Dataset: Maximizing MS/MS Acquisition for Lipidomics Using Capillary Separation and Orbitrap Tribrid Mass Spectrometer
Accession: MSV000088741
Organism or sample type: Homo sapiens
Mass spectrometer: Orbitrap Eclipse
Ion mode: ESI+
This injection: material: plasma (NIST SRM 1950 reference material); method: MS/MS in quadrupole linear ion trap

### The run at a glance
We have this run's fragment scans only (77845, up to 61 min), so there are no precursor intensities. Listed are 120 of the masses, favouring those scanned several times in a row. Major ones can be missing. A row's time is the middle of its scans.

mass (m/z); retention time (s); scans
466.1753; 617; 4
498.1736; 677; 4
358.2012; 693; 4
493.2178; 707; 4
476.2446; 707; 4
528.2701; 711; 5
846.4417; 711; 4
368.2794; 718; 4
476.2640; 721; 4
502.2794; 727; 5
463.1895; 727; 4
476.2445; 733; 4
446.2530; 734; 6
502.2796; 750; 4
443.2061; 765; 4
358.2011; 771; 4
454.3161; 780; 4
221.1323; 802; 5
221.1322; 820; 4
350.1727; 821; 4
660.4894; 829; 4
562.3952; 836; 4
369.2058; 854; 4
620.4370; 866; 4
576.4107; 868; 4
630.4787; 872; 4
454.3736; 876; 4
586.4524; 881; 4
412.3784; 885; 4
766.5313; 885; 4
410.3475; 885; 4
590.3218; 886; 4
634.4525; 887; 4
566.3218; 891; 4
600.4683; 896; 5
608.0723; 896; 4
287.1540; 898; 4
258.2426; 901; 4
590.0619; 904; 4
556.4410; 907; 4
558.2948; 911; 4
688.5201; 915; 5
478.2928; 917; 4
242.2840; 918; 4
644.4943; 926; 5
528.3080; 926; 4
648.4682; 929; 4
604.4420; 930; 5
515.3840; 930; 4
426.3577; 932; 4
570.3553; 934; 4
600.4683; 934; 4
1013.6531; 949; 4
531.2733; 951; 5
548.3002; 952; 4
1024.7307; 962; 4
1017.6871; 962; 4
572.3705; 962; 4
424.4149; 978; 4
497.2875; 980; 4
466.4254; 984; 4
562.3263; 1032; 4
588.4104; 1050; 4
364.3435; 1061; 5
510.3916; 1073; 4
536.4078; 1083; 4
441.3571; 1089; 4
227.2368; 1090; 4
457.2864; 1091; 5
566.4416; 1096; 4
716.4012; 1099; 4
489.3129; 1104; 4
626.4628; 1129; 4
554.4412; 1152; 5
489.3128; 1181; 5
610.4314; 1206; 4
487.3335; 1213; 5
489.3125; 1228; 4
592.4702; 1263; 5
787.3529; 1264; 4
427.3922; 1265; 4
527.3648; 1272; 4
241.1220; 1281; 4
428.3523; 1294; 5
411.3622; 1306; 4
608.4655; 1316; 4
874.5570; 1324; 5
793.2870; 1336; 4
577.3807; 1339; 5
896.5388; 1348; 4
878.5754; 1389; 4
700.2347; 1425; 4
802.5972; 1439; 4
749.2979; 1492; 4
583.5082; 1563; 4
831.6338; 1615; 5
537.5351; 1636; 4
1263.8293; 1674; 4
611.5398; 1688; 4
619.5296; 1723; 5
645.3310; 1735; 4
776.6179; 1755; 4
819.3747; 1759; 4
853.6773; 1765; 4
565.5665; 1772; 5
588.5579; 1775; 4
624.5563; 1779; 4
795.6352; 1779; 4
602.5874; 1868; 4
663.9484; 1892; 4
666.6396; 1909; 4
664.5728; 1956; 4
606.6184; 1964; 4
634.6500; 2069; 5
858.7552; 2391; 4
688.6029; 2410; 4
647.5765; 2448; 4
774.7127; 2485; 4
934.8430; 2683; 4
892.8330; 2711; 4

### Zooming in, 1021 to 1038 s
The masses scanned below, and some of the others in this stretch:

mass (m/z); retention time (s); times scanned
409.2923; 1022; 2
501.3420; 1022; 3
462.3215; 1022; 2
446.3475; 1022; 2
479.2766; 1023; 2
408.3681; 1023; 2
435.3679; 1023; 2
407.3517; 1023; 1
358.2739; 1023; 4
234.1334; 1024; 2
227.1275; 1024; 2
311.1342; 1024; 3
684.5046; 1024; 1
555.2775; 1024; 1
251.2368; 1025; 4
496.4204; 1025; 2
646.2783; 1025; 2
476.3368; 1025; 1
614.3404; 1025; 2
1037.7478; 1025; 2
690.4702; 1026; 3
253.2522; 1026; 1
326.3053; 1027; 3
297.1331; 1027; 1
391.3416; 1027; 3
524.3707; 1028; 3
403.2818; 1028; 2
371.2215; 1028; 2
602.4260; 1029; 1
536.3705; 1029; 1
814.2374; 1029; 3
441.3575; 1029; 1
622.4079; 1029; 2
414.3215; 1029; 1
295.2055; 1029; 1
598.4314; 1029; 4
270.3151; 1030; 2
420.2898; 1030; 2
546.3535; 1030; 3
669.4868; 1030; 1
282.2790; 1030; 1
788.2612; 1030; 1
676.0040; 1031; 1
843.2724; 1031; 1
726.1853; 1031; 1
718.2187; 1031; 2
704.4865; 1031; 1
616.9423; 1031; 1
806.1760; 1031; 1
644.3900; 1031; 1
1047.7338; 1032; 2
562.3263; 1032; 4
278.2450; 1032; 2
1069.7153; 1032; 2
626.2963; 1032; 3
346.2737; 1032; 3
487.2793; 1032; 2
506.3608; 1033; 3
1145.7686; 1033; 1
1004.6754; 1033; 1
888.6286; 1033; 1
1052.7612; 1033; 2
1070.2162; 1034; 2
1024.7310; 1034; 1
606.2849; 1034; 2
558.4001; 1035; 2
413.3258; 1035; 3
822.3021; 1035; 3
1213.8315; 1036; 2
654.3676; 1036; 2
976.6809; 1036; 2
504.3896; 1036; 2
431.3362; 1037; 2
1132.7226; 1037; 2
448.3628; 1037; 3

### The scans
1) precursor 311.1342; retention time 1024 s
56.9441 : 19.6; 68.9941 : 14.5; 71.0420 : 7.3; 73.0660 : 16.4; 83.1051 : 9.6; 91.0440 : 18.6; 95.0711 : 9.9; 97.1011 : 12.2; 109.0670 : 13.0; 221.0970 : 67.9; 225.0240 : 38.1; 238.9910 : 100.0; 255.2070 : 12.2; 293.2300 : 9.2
Reads as metal adduct ion. A better scan would help confirm this.

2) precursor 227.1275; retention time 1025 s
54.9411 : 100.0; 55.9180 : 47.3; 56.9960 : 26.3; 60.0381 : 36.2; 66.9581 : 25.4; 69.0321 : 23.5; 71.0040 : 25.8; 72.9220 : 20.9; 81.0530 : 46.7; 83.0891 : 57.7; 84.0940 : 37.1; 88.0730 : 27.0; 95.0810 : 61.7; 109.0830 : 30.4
Ion formula C12H19O4+; adduct and structure open. A better scan would help confirm this. Much of the strong signal is not assigned to this ion.

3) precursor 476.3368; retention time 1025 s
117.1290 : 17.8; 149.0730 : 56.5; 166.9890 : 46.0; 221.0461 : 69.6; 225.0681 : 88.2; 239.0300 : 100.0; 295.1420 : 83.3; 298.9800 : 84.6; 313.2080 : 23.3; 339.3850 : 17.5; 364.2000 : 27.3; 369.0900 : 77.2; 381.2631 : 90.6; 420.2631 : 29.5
Tentative composition C28H46NO5+. Much of the strong signal is not assigned to this ion.

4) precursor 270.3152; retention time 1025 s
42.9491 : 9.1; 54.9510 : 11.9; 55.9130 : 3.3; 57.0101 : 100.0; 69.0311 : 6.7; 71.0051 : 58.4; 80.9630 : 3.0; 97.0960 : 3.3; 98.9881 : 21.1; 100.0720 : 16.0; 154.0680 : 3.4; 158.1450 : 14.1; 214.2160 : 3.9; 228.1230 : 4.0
Tentative composition C18H40N+. A better scan would help confirm this. Much of the strong signal is not assigned to this ion.

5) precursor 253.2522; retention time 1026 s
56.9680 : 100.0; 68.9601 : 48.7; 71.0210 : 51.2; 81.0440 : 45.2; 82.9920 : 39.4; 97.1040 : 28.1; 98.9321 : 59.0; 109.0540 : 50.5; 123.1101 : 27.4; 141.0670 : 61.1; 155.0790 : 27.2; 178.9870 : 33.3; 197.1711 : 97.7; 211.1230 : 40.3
No formula scored well. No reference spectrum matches.

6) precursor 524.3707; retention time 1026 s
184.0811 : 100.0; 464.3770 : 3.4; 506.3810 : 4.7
Ion formula C26H55NO7P+; adduct and structure open.

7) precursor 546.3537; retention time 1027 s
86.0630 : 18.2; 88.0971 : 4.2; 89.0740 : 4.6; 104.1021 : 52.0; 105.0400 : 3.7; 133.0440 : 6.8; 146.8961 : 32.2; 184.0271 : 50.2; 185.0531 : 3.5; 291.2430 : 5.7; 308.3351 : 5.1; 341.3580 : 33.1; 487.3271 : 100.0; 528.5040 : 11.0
Tentative composition C26H54NNaO7P+. Much of the strong signal is not assigned to this ion.

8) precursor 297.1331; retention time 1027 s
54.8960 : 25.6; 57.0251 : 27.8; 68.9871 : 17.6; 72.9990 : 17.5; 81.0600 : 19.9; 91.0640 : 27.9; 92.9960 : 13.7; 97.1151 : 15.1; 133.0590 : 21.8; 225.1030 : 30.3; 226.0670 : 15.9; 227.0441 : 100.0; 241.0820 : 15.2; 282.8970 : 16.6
No formula scored well. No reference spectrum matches.

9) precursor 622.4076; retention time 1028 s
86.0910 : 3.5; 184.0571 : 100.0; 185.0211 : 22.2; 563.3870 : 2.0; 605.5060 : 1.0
Tentative composition C31H61NO9P+. A better scan would help confirm this.

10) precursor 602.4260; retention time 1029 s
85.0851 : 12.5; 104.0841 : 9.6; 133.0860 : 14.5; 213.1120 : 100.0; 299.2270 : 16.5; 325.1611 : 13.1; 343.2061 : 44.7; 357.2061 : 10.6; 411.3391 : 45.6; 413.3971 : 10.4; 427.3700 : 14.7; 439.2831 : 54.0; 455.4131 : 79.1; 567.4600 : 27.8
No formula scored well. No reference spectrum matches.

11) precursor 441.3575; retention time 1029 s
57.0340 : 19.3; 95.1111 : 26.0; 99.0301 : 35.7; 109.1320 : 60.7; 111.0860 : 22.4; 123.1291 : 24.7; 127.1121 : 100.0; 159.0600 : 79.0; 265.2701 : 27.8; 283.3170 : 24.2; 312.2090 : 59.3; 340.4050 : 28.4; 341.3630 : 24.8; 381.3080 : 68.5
No formula scored well. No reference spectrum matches.

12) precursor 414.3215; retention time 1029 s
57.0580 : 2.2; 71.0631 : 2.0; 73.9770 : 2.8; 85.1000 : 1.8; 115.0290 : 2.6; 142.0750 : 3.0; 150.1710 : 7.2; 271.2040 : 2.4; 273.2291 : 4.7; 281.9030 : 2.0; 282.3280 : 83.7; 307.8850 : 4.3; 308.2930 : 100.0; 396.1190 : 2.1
Tentative formulas, best first: C23H44NO5+, score 0.58. The first would be C23H43NO5 as [M+H]+. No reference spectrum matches.

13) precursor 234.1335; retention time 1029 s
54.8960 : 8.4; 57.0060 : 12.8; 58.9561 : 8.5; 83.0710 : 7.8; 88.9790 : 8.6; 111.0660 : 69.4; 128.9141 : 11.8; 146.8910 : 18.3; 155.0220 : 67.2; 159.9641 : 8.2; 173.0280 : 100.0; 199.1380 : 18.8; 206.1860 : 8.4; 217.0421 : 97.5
Tentative composition C10H20NO5+. Much of the strong signal is not assigned to this ion.

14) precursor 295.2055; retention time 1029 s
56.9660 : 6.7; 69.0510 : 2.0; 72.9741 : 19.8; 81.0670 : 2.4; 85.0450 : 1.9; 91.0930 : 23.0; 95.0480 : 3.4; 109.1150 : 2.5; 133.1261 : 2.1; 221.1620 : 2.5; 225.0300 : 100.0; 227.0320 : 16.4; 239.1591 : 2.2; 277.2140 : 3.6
Tentative composition C21H27O+. The call may need more than this one scan. Much of the strong signal is not assigned to this ion.

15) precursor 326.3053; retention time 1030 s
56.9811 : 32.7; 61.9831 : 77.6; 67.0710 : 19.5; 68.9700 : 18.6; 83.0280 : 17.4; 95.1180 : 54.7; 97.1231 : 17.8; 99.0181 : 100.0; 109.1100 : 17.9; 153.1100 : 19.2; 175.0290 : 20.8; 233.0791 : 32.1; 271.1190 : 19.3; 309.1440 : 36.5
Tentative composition C20H40NO2+. Much of the strong signal is not assigned to this ion.

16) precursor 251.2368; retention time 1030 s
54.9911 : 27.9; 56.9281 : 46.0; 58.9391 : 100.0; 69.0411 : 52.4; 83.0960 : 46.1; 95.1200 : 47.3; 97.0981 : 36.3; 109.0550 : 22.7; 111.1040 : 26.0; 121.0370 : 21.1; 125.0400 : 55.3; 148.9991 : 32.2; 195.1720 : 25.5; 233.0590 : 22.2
Ion formula C17H31O+; adduct and structure open. A better scan would help confirm this.

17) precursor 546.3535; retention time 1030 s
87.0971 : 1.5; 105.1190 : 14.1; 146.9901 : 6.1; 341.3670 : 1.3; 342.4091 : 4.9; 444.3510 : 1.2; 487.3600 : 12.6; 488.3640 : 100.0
Tentative composition C26H54NNaO7P+. Another ion of the same compound would help confirm this.

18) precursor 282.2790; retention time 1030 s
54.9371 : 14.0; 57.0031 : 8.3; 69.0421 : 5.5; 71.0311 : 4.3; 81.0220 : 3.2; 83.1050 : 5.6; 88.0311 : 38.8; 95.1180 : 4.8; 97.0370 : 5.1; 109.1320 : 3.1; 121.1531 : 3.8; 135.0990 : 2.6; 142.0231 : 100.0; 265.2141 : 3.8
Tentative composition C18H36NO+. Much of the strong signal is not assigned to this ion.

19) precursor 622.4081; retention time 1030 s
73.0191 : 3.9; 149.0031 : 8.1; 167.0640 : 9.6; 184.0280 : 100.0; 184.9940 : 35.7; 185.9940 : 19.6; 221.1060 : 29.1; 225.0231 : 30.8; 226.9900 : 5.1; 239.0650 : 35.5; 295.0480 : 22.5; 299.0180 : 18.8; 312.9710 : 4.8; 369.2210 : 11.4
Tentatively the lipid PC 23:1;O (C31H60NO9P, [M+H]+). A better scan would help confirm this.

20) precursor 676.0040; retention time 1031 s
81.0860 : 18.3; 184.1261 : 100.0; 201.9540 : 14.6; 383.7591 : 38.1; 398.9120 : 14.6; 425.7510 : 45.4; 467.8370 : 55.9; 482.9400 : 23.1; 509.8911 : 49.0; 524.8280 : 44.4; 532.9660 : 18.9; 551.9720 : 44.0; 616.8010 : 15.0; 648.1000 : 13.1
Reads as inorganic or metal-containing ion.

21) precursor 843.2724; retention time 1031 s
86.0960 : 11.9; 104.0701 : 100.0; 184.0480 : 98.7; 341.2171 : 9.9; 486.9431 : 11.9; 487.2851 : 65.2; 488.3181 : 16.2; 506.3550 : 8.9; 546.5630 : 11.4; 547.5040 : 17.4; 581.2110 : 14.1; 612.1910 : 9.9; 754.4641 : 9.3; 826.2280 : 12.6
No formula scored well. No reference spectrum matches.

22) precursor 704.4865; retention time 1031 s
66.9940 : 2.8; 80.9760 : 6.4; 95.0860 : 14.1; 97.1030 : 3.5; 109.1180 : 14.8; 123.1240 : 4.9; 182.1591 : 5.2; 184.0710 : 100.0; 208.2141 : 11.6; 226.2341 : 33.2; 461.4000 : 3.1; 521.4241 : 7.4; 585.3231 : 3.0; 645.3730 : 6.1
Tentative composition C37H71NO9P+.

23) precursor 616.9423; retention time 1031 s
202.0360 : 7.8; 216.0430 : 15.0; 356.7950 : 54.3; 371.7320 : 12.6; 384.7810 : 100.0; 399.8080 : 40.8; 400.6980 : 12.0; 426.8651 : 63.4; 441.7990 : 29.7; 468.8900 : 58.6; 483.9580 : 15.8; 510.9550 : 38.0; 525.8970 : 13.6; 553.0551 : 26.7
Reads as inorganic or metal-containing ion.

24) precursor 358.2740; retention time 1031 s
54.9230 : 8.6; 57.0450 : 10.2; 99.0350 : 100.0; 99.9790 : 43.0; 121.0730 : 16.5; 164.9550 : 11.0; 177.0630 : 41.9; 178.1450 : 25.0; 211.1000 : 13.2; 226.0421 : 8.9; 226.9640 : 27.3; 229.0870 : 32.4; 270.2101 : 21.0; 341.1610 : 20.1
No formula scored well. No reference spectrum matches.

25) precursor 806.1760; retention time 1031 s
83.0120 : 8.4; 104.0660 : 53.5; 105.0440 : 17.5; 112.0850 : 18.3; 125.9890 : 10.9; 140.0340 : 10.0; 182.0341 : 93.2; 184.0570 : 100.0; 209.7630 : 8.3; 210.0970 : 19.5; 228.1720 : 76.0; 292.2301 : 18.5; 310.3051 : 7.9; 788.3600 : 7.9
No formula scored well. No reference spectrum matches.

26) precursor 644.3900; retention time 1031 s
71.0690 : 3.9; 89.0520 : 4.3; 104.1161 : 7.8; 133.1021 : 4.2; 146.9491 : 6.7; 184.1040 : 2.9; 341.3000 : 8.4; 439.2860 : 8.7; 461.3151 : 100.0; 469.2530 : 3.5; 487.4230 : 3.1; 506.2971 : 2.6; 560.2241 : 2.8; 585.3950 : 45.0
Elutes with scan 19, and the two masses fit one molecule, C31H60NO9P, as [M+H]+ there and [M+Na]+ here. That would make the ion C31H60NNaO9P+.

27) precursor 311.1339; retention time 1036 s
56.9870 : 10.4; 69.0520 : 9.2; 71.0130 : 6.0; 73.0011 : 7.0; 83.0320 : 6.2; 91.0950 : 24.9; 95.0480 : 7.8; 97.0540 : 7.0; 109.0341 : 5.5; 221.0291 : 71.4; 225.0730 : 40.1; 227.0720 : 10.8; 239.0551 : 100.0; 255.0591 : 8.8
Reads as metal adduct ion. A better scan would help confirm this.

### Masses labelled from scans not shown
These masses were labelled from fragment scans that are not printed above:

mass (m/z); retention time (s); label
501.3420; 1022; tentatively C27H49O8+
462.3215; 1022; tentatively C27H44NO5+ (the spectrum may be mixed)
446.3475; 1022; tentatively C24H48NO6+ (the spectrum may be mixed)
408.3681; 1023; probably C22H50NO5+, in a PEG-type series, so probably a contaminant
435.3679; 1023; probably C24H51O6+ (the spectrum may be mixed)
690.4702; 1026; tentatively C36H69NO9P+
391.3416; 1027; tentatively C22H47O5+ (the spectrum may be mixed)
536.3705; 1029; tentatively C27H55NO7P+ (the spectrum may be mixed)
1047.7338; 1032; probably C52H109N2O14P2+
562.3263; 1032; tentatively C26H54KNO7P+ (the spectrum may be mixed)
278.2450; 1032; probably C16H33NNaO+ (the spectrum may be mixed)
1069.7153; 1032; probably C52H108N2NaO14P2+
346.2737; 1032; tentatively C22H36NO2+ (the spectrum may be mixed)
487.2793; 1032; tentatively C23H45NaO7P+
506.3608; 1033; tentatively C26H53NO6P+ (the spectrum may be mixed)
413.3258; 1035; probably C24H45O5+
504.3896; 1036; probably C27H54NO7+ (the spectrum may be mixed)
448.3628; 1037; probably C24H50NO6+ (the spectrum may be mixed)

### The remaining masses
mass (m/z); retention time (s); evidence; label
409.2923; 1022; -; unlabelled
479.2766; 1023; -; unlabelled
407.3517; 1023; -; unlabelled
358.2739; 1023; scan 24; unlabelled
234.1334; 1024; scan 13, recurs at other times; tentatively C10H20NO5+ (the spectrum may be mixed) (perhaps background, or a peak's tail)
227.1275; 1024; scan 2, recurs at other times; probably C12H19O4+ (the spectrum may be mixed) (perhaps background, or a peak's tail)
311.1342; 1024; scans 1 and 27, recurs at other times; probably a metal adduct ion (perhaps background, or a peak's tail)
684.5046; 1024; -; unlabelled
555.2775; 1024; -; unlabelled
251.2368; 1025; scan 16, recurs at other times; probably C17H31O+ (perhaps background, or a peak's tail)
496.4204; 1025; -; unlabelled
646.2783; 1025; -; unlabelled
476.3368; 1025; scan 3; tentatively C28H46NO5+ (the spectrum may be mixed)
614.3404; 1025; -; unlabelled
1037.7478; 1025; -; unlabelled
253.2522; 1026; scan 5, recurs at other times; unlabelled (perhaps background, or a peak's tail)
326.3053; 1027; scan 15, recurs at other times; tentatively C20H40NO2+ (the spectrum may be mixed) (perhaps background, or a peak's tail)
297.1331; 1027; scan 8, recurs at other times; unlabelled (perhaps background, or a peak's tail)
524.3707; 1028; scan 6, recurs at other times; probably C26H55NO7P+ (perhaps background, or a peak's tail)
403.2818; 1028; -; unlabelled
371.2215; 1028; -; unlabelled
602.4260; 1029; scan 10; unlabelled
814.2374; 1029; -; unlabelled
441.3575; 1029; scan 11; unlabelled
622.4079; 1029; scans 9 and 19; tentatively PC 23:1;O, C31H60NO9P [M+H]+
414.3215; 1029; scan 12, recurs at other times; unlabelled (perhaps background, or a peak's tail)
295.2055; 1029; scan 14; tentatively C21H27O+ (the spectrum may be mixed)
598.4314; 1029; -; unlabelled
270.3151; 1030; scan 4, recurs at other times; tentatively C18H40N+ (the spectrum may be mixed) (perhaps background, or a peak's tail)
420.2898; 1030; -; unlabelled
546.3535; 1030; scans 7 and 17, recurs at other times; tentatively C26H54NNaO7P+ (the spectrum may be mixed) (perhaps background, or a peak's tail)
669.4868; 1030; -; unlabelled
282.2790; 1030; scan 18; tentatively C18H36NO+ (the spectrum may be mixed)
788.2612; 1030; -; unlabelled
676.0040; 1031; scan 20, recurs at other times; probably an inorganic or metal-containing ion (perhaps background, or a peak's tail)
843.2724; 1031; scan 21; unlabelled
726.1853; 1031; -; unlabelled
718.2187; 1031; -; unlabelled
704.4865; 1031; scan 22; tentatively C37H71NO9P+
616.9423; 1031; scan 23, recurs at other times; probably an inorganic or metal-containing ion (perhaps background, or a peak's tail)
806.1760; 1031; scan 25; unlabelled
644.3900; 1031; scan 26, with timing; probably [M+Na]+ of the molecule that gives 622.4079 (tentatively PC 23:1;O)
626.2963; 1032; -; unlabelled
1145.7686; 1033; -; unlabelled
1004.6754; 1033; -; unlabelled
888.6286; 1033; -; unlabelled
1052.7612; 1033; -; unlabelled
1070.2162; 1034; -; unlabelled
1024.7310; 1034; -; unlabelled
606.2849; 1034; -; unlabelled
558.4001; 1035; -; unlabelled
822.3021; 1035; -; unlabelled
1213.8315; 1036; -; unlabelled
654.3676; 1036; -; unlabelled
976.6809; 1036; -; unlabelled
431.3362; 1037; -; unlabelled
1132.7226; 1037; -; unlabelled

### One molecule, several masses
- At 1029 s, 2 masses probably come from one molecule, tentatively PC 23:1;O (C31H60NO9P): 622.4079 [M+H]+ and 644.3900 [M+Na]+.